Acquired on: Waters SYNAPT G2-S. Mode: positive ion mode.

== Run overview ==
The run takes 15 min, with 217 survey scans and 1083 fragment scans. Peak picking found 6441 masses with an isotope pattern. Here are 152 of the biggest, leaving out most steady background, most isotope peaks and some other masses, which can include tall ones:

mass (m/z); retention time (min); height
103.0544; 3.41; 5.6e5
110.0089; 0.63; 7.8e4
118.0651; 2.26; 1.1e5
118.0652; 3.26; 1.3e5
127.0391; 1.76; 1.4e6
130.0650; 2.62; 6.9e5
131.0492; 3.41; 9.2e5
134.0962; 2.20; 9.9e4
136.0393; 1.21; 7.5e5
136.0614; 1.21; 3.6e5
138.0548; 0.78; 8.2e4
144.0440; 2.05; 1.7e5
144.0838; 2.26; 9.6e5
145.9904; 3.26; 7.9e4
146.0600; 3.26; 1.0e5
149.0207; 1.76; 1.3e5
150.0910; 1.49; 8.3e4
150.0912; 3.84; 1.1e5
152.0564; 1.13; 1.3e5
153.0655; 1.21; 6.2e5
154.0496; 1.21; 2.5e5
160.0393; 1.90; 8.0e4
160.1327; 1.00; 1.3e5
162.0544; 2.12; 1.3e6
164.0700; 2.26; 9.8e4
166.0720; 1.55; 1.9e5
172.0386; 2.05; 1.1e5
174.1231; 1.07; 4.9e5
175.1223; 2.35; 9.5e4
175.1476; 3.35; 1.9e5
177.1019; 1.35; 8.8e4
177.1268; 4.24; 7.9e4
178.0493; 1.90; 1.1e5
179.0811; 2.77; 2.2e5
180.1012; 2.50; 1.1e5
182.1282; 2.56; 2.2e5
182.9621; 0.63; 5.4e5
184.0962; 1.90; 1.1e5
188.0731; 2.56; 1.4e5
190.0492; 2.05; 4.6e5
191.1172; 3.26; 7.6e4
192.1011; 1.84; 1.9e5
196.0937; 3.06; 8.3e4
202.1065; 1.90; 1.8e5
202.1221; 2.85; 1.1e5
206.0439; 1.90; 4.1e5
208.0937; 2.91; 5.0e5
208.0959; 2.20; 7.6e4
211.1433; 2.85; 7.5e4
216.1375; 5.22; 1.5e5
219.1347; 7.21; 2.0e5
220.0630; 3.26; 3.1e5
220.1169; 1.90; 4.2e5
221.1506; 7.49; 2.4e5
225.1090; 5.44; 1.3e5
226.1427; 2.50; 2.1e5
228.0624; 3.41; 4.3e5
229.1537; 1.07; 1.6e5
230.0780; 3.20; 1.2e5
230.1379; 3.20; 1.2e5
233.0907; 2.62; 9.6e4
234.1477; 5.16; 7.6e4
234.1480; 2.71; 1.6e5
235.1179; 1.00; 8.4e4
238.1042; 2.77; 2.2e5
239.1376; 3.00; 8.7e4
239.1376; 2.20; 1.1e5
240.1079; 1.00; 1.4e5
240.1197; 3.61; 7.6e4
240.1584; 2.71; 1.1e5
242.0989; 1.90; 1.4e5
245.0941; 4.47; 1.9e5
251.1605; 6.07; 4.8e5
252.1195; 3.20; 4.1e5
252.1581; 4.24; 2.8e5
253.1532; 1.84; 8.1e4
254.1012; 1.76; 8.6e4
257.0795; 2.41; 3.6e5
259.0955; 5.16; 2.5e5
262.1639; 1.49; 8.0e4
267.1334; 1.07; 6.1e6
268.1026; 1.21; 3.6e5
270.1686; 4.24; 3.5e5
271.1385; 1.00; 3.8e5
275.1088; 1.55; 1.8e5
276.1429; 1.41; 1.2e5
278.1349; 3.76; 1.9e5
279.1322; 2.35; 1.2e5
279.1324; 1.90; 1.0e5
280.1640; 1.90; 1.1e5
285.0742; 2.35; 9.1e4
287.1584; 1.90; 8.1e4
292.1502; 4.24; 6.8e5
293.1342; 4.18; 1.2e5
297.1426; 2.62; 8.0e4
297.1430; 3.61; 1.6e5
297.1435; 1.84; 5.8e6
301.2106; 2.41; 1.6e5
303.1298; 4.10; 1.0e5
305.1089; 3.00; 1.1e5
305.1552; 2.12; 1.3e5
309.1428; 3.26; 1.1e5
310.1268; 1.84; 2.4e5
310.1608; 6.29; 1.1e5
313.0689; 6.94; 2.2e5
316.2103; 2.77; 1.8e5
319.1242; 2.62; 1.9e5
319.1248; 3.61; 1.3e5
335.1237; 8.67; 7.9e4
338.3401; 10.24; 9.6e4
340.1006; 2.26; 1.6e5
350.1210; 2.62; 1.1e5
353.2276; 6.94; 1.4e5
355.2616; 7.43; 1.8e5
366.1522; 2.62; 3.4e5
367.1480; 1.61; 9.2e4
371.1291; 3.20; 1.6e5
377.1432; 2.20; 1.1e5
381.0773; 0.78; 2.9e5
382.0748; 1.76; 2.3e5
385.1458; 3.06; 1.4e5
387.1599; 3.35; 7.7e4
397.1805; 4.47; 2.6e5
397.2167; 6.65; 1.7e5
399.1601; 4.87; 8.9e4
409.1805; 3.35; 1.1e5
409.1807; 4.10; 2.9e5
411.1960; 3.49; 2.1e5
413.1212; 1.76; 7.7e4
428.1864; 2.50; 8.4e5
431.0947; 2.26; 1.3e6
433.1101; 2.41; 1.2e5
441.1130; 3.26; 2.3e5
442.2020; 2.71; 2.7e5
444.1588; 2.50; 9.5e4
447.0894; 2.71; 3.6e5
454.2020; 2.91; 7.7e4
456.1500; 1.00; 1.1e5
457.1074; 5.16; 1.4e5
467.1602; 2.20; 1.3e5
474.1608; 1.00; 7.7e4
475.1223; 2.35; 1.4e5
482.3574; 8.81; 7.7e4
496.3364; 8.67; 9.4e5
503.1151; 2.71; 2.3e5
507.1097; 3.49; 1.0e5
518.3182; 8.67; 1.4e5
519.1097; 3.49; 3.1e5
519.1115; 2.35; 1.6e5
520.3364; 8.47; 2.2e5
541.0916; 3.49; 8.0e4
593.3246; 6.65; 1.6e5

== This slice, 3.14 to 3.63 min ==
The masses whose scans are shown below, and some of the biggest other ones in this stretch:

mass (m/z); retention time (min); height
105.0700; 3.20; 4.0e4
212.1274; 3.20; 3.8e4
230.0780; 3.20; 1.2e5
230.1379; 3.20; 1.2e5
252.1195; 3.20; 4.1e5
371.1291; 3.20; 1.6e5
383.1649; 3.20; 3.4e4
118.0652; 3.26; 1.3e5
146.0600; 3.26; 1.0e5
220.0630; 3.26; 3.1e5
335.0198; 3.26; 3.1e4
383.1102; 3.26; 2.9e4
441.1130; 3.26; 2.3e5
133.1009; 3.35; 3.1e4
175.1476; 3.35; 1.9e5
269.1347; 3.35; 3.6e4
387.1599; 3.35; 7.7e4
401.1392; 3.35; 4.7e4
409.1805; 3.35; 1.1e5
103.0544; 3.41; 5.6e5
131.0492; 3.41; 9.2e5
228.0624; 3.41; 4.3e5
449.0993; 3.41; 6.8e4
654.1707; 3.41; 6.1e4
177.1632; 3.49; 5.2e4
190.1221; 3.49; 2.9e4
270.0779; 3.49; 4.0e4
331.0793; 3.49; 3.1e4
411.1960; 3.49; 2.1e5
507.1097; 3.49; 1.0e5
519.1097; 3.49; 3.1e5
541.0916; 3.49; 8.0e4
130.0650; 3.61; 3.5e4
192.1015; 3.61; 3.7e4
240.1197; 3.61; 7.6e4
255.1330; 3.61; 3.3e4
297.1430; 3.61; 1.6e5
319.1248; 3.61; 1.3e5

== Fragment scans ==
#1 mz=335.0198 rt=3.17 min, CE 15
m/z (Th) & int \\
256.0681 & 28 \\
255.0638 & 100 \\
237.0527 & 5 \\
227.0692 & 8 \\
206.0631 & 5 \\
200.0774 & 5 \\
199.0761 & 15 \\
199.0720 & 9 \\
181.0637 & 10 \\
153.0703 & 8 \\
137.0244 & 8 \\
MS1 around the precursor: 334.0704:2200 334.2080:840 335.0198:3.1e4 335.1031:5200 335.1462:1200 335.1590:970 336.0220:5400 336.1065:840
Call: C15H11O7S+; most likely C15H10O7S as [M+H]+. No structure assigned. Estimated probability 0.94. Likely class: Isoflavonoids.
Peak formulas, by exact mass: 153.0703 C12H9+; 181.0637 C13H9O+; 199.0761 C13H11O2+; 227.0692 C14H11O3+; 237.0527 C15H9O3+ (H2O4S lost); 255.0638 C15H11O4+ (SO3 lost)
Chance of each structure for C15H10O7S [M+H]+: 19% [3-(4-hydroxyphenyl)-4-oxochromen-7-yl] hydrogen sulfate, O=c1c(-c2ccc(O)cc2)coc2cc(OS(=O)(=O)O)ccc12; 12% Daidzein 4'-sulfate, O=c1c(-c2ccc(OS(=O)(=O)O)cc2)coc2cc(O)ccc12; 69% other

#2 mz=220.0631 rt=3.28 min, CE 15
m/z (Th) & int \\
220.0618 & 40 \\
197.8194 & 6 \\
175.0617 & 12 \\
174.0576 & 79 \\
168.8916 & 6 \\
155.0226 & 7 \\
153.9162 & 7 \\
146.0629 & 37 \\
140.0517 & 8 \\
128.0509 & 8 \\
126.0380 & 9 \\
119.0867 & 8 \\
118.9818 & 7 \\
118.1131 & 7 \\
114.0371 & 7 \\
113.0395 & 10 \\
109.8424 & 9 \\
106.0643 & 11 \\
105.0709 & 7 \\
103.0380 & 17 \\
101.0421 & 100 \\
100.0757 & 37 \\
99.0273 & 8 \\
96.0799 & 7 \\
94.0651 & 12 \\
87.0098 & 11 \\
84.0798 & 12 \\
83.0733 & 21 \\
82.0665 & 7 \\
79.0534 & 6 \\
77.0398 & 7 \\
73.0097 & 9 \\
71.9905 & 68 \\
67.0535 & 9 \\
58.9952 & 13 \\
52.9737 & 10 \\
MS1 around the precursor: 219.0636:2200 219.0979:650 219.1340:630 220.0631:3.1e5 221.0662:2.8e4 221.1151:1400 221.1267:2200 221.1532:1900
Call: Ion formula probably C8H14NO4S+. Estimated probability 0.80.
Peak formulas, by exact mass: 58.9952 C2H3S+; 67.0535 C5H7+; 71.9905 C2H2NS+; 73.0097 C3H5S+; 79.0534 C6H7+; 84.0798 C5H10N+; 94.0651 C6H8N+; 96.0799 C6H10N+; 99.0273 C5H7S+; 100.0757 C5H10NO+; 101.0421 C5H9S+; 103.0380 C4H7O3+; 105.0709 C8H9+; 106.0643 C7H8N+; 114.0371 C5H8NS+; 126.0380 C6H8NS+ (C2H6O4 lost); 140.0517 C7H10NS+ (CH4O4 lost); 146.0629 C6H12NOS+ (C2H2O3 lost); 174.0576 C7H12NO2S+ (CH2O2 lost); 220.0618 C8H14NO4S+ precursor
Chance of each structure for C8H13NO4S [M+H]+: 10% O=C(O)CC1CS(=O)(=O)C2CNCC12; 8% 2-(2-morpholin-4-yl-2-oxoethyl)sulfanylacetic acid, O=C(O)CSCC(=O)N1CCOCC1; 82% other

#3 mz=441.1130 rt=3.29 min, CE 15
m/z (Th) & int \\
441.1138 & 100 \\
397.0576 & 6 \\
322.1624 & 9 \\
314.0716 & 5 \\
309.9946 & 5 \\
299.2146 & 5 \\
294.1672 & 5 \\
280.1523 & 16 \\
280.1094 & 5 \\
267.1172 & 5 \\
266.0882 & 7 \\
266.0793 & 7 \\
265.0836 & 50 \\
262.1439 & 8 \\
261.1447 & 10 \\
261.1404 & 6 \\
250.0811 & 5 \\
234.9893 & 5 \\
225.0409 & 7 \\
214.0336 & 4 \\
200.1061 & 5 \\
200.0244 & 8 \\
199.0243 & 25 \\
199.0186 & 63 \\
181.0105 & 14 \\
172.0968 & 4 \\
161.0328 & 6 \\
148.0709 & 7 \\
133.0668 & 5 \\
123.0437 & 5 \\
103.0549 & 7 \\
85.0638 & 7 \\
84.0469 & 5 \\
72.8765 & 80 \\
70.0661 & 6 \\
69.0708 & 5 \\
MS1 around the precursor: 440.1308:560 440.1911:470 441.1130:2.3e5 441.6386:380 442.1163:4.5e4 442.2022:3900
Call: Ion formula probably C21H22NaO9+. Estimated probability 0.78.
Peak formulas, by exact mass: 69.0708 C5H9+; 85.0638 C5H9O+; 103.0549 C8H7+; 123.0437 C7H7O2+; 181.0105 C6H6NaO5+; 199.0243 C8H7O6+; 265.0836 C15H14NaO3+; 441.1138 C21H22NaO9+ precursor

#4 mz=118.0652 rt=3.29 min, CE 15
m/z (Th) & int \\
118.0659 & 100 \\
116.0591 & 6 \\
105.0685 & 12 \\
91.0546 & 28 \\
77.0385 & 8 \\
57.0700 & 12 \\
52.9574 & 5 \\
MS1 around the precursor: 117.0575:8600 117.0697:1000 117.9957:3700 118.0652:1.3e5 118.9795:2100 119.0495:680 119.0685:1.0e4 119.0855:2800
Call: Ion formula probably C8H8N+. Possibly formed in the source. Estimated probability 0.83.
Peak formulas, by exact mass: 77.0385 C6H5+ (C2H3N lost); 91.0546 C7H7+ (HCN lost); 118.0659 C8H8N+ precursor

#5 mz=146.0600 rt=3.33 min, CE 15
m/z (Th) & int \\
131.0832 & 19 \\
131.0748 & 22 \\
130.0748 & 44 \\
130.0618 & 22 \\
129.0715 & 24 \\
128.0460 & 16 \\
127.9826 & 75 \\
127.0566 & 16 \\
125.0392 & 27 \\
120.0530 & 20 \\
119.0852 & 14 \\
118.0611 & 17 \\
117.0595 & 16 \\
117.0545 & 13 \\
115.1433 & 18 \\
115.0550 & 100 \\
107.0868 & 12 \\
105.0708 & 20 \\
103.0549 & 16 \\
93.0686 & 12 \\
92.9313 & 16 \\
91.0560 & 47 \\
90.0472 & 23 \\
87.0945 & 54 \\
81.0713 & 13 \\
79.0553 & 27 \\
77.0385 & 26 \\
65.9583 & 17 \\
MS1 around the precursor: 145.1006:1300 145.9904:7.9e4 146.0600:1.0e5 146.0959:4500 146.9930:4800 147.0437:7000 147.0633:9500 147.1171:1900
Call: Ion formula probably C9H8NO+. Some main peaks are unassigned, so the spectrum may be mixed.

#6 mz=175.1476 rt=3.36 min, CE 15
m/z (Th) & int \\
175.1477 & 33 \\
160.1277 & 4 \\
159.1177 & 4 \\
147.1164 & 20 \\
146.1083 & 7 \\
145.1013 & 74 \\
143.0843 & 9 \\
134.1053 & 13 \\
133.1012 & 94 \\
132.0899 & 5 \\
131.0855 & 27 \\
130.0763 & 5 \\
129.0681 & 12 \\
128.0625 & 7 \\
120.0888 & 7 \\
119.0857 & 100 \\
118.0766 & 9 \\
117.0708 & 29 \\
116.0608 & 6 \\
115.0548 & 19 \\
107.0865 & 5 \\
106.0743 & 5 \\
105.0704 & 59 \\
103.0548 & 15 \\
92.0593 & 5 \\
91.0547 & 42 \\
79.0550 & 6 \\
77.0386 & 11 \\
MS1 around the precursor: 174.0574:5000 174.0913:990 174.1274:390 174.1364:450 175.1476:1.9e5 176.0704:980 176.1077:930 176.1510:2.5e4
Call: Composition C13H19+; not identified further. Estimated probability 0.99.
Peak formulas, by exact mass: 77.0386 C6H5+ (C7H14 lost); 79.0550 C6H7+ (C7H12 lost); 91.0547 C7H7+ (C6H12 lost); 103.0548 C8H7+ (C5H12 lost); 105.0704 C8H9+ (C5H10 lost); 107.0865 C8H11+ (C5H8 lost); 117.0708 C9H9+ (C4H10 lost); 119.0857 C9H11+ (C4H8 lost); 131.0855 C10H11+ (C3H8 lost); 133.1012 C10H13+ (C3H6 lost); 145.1013 C11H13+ (C2H6 lost); 147.1164 C11H15+ (C2H4 lost); 159.1177 C12H15+ (CH4 lost); 175.1477 C13H19+ precursor

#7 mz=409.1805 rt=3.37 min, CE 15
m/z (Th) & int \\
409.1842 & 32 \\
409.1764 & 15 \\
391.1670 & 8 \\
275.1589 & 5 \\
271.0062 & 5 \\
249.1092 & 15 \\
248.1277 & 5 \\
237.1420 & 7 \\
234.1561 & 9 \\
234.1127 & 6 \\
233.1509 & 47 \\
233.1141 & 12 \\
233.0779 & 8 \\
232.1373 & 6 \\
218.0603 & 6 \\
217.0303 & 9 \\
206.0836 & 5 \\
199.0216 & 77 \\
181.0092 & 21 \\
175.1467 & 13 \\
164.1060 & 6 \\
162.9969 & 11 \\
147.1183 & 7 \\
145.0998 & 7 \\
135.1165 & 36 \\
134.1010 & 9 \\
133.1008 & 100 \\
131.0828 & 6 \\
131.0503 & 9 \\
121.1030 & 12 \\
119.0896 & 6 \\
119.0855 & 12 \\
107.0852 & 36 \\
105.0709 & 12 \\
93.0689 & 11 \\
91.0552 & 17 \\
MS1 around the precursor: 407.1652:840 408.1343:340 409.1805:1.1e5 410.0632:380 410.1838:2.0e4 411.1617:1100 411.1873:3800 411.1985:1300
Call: Mass differences fit C6H8O6 to 233.1509. Small ions: 135.1165 C10H15+, 133.1008 C10H13+, 119.0855 C9H11+, 107.0852 C8H11+, 105.0709 C8H9+, 91.0552 C7H7+.

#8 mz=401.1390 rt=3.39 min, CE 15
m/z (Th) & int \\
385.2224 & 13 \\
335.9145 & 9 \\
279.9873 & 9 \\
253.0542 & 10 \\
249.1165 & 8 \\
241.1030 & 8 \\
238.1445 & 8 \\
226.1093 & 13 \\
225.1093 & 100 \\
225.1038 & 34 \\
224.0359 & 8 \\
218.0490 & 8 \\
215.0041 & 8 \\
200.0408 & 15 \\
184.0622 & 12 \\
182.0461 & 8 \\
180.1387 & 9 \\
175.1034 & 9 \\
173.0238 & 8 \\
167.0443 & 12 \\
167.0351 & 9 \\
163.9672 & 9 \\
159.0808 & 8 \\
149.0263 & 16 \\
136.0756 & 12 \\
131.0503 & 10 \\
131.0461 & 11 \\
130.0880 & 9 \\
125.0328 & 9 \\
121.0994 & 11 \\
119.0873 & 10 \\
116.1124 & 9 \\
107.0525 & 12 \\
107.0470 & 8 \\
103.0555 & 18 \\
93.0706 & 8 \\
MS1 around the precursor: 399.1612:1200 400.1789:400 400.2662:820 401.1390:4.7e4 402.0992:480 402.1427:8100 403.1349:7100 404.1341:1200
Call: Mass differences fit C6H8O6 to 225.1093. Small ions: 93.0706 C7H9+.

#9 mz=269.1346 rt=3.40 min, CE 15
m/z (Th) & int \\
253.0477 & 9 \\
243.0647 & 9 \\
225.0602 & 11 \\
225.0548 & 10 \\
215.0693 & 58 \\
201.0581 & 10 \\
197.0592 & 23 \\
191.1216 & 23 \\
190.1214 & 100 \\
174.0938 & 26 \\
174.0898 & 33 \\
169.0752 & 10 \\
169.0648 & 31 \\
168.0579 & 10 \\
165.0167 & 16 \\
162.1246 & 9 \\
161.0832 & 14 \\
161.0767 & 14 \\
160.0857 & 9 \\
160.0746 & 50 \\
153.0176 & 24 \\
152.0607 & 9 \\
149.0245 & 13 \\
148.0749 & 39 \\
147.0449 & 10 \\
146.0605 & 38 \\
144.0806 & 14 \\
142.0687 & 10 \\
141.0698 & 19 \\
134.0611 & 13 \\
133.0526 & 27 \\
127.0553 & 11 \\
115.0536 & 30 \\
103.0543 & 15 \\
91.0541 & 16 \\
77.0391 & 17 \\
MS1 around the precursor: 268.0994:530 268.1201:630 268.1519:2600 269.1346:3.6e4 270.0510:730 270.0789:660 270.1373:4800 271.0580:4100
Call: Small ions: 141.0698 C11H9+, 115.0536 C9H7+, 103.0543 C8H7+, 91.0541 C7H7+, 77.0391 C6H5+.

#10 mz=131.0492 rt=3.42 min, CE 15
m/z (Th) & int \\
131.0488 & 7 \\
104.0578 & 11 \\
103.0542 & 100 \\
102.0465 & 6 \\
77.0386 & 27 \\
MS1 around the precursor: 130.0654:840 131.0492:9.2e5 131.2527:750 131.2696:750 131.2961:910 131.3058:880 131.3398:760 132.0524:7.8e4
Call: Composition C9H7O+; not identified further. Estimated probability 1.00.
Peak formulas, by exact mass: 77.0386 C6H5+ (C3H2O lost); 103.0542 C8H7+ (CO lost); 131.0488 C9H7O+ precursor

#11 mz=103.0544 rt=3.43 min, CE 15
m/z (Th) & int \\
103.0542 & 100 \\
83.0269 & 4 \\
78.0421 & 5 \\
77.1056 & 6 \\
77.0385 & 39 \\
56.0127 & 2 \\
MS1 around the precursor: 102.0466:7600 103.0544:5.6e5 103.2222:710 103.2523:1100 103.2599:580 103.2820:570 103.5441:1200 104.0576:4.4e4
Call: Elutes with scan 10, whose fragments include this mass, so it may be a piece broken off in the ion source. From this scan alone: Ion formula probably C8H7+. Estimated probability 0.51.
Peak formulas, by exact mass: 77.0385 C6H5+ (C2H2 lost); 103.0542 C8H7+ precursor

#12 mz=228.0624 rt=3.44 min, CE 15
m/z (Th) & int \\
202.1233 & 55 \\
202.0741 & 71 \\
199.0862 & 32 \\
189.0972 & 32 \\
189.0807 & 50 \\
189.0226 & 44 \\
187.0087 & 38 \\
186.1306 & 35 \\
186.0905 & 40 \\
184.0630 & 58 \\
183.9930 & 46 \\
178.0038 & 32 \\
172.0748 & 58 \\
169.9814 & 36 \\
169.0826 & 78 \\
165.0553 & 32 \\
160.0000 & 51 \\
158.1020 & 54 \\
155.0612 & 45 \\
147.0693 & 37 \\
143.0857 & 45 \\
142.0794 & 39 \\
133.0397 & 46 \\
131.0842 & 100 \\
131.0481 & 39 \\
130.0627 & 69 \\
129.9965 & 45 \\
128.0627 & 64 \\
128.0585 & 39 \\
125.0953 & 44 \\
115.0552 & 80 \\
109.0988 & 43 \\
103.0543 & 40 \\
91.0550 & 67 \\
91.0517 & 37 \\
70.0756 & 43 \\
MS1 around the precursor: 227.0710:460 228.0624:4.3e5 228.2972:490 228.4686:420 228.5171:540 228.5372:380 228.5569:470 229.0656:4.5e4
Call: Mass differences fit C5H8 to 160.0000. Small ions: 115.0552 C9H7+, 103.0543 C8H7+, 91.0550 C7H7+.

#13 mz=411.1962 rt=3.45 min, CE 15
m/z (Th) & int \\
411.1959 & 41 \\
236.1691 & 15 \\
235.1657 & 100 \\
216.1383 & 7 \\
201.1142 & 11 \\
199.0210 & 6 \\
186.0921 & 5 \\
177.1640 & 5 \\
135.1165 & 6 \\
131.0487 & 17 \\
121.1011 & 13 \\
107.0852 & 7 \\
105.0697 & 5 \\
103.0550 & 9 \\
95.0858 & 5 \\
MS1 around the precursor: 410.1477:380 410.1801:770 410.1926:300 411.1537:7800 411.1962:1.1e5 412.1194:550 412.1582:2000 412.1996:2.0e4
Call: C19H32NaO8+; most likely C19H32O8 as [M+Na]+. No structure assigned. Estimated probability 0.92.
Peak formulas, by exact mass: 95.0858 C7H11+; 103.0550 C8H7+; 105.0697 C8H9+; 107.0852 C8H11+; 121.1011 C9H13+; 131.0487 C9H7O+; 135.1165 C10H15+; 177.1640 C13H21+; 199.0210 C6H8NaO6+; 235.1657 C13H24NaO2+; 411.1959 C19H32NaO8+ precursor

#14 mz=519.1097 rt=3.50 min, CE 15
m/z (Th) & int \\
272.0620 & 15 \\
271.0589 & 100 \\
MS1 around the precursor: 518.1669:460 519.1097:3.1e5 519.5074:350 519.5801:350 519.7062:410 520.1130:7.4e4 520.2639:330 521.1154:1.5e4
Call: [M+H]+ of C24H22O13; probably O=C(O)CC(=O)OCC1OC(Oc2cc(O)c3c(=O)cc(-c4ccc(O)cc4)oc3c2)C(O)C(O)C1O or a near isomer. Estimated probability 0.81.
Peak formulas, by exact mass: 271.0589 C15H11O5+

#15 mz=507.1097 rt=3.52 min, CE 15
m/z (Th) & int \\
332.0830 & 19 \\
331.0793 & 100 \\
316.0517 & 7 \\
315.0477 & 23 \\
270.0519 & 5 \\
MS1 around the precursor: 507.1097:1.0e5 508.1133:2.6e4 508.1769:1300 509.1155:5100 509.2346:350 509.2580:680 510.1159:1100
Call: C23H23O13+; most likely C23H22O13 as [M+H]+. No structure assigned. Estimated probability 0.93. Likely class: Flavonoids.
Peak formulas, by exact mass: 315.0477 C16H11O7+; 331.0793 C17H15O7+
Chance of each structure for C23H22O13 [M+H]+: 13% 7-GlcA tricin, COc1cc(-c2cc(=O)c3c(O)cc(OC4OC(C(=O)O)C(O)C(O)C4O)cc3o2)cc(OC)c1O; 87% other

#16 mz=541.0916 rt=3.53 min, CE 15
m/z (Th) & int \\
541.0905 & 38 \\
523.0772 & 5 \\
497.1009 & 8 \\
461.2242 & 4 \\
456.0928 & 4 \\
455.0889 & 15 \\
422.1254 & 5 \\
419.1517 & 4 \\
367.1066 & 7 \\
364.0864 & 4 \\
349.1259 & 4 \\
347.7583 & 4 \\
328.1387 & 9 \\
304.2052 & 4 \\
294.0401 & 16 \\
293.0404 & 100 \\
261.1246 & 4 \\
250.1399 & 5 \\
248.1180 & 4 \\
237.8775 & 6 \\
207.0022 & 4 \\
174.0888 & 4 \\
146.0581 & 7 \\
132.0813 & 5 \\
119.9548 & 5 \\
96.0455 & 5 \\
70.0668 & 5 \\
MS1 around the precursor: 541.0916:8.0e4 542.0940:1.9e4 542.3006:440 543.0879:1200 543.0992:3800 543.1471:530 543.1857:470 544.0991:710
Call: Comes out with scan 14, and the two masses fit one molecule, C24H22O13, as [M+H]+ there and [M+Na]+ here. [M+Na]+ of C24H22O13; probably O=C(O)CC(=O)OCC1OC(Oc2cc(O)c3c(=O)cc(-c4ccc(O)cc4)oc3c2)C(O)C(O)C1O or a near isomer. Another ion of the same compound would help confirm this. Estimated probability 0.76.
Peak formulas, by exact mass: 261.1246 C17H18NaO+; 293.0404 C15H10NaO5+; 497.1009 C23H22NaO11+ (CO2 lost); 541.0905 C24H22NaO13+ precursor

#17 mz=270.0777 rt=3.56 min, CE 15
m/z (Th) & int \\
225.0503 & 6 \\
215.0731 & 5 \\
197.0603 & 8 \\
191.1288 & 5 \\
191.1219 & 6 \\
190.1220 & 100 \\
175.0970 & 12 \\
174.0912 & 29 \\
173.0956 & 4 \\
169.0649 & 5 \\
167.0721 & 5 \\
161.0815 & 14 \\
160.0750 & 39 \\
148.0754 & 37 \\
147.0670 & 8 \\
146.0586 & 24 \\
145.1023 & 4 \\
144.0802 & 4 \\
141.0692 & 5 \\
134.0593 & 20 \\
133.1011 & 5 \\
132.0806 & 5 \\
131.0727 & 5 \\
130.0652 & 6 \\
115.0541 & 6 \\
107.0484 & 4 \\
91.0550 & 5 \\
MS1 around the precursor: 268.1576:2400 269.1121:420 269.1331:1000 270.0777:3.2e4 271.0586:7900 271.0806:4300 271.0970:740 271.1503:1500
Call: Composition C12H16NO4S+; not identified further. Estimated probability 0.92.
Peak formulas, by exact mass: 91.0550 C7H7+; 107.0484 C7H7O+; 115.0541 C9H7+; 130.0652 C9H8N+; 132.0806 C9H10N+; 133.1011 C10H13+; 134.0593 C8H8NO+; 141.0692 C11H9+; 144.0802 C10H10N+; 146.0586 C9H8NO+; 148.0754 C9H10NO+; 160.0750 C10H10NO+; 161.0815 C7H13O4+; 169.0649 C12H9O+; 173.0956 C12H13O+ (H3NO3S lost); 174.0912 C11H12NO+ (CH4O3S lost); 190.1220 C12H16NO+ (SO3 lost); 215.0731 C10H15O3S+ (C2HNO lost)
Chance of each structure for C12H15NO4S [M+H]+: 12% CC1=CC(C)(C)Nc2ccc(OS(=O)(=O)O)cc21 (in silico); 88% other

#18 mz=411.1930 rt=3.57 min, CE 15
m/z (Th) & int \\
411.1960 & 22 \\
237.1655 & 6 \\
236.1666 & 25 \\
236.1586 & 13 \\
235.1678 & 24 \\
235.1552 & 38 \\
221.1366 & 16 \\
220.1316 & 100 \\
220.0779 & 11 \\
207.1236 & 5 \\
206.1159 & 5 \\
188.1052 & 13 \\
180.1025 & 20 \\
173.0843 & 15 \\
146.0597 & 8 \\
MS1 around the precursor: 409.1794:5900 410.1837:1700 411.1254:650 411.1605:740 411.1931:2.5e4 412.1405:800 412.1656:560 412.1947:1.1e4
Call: Ranked ion formulas (unconfirmed): C20H31N2O5S+ 0.17.

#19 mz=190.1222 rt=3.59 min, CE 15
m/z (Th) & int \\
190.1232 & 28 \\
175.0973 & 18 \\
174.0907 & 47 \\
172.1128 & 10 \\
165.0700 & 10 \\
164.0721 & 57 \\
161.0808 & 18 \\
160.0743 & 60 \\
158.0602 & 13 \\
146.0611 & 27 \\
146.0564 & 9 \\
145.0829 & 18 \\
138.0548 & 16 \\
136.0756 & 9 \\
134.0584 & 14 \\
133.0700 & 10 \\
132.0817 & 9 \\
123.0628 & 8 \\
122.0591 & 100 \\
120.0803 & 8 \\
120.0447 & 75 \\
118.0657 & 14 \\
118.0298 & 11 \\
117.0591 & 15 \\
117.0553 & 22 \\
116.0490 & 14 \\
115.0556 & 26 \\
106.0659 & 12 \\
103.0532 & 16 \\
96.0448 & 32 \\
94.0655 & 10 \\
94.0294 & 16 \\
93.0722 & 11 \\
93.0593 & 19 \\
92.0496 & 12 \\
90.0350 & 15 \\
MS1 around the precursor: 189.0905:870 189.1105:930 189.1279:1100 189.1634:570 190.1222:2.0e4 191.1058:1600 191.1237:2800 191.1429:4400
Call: Comes out with scan 17, whose fragments include this mass, so it may be a piece formed before the scan. Going by this scan only: Ion formula probably C12H16NO+. Estimated probability 0.80.
Peak formulas, by exact mass: 92.0496 C6H6N+ (C6H10O lost); 94.0294 C5H4NO+ (C7H12 lost); 94.0655 C6H8N+ (C6H8O lost); 96.0448 C5H6NO+ (C7H10 lost); 103.0532 C8H7+ (C4H9NO lost); 106.0659 C7H8N+ (C5H8O lost); 116.0490 C8H6N+ (C4H10O lost); 118.0657 C8H8N+ (C4H8O lost); 120.0447 C7H6NO+ (C5H10 lost); 120.0803 C8H10N+ (C4H6O lost); 122.0591 C7H8NO+ (C5H8 lost); 132.0817 C9H10N+ (C3H6O lost); 136.0756 C8H10NO+ (C4H6 lost); 160.0743 C10H10NO+ (C2H6 lost); 172.1128 C12H14N+ (H2O lost); 174.0907 C11H12NO+ (CH4 lost); 190.1232 C12H16NO+ precursor

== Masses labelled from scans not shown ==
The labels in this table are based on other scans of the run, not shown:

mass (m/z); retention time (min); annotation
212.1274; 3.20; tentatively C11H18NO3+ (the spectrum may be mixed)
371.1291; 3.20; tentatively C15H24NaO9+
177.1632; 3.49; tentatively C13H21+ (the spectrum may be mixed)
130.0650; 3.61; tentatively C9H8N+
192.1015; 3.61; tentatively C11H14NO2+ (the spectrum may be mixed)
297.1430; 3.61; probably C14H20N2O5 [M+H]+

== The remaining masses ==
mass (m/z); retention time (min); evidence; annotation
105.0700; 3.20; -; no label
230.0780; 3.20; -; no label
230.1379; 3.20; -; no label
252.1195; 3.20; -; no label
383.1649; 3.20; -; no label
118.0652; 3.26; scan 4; tentatively C8H8N+
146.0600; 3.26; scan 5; tentatively C9H8NO+ (the spectrum may be mixed)
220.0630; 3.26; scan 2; tentatively C8H14NO4S+
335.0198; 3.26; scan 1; probably C15H10O7S [M+H]+
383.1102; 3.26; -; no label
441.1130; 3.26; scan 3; tentatively C21H22NaO9+
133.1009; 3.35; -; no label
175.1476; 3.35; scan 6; C13H19+
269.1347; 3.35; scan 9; no label
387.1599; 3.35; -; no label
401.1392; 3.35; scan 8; no label
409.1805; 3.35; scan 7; no label
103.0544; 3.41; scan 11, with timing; C8H7+, probably an in-source fragment of the molecule that gives 131.0492 (C9H7O+)
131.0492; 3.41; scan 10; C9H7O+
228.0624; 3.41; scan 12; no label
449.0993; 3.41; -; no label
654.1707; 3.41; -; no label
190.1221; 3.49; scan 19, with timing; C12H16NO+, probably an in-source fragment of the molecule that gives 270.0779 (C12H16NO4S+)
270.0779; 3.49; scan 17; C12H16NO4S+
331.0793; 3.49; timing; probably an in-source fragment of the molecule that gives 507.1097 (C23H22O13)
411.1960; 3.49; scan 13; probably C19H32O8 [M+Na]+
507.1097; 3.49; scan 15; probably C23H22O13 [M+H]+
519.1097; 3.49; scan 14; likely O=C(O)CC(=O)OCC1OC(Oc2cc(O)c3c(=O)cc(-c4ccc(O)cc4)oc3c2)C(O)C(O)C1O or an isomer, C24H22O13 [M+H]+
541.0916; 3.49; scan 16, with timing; probably [M+Na]+ of the molecule that gives 519.1097 (C24H22O13)
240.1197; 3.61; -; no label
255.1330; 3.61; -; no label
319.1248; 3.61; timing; probably [M+Na]+ of the molecule that gives 297.1430 (C14H20N2O5)

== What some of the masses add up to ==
- At 3.49 min, 2 masses probably come from one molecule, likely O=C(O)CC(=O)OCC1OC(Oc2cc(O)c3c(=O)cc(-c4ccc(O)cc4)oc3c2)C(O)C(O)C1O or an isomer (C24H22O13): 519.1097 [M+H]+ and 541.0916 [M+Na]+.
- At 3.49 min, 2 masses probably come from one molecule, C23H22O13: 507.1097 [M+H]+ and 331.0793 fragment.
- At 3.61 min, 2 masses probably come from one molecule, C14H20N2O5: 297.1430 [M+H]+ and 319.1248 [M+Na]+.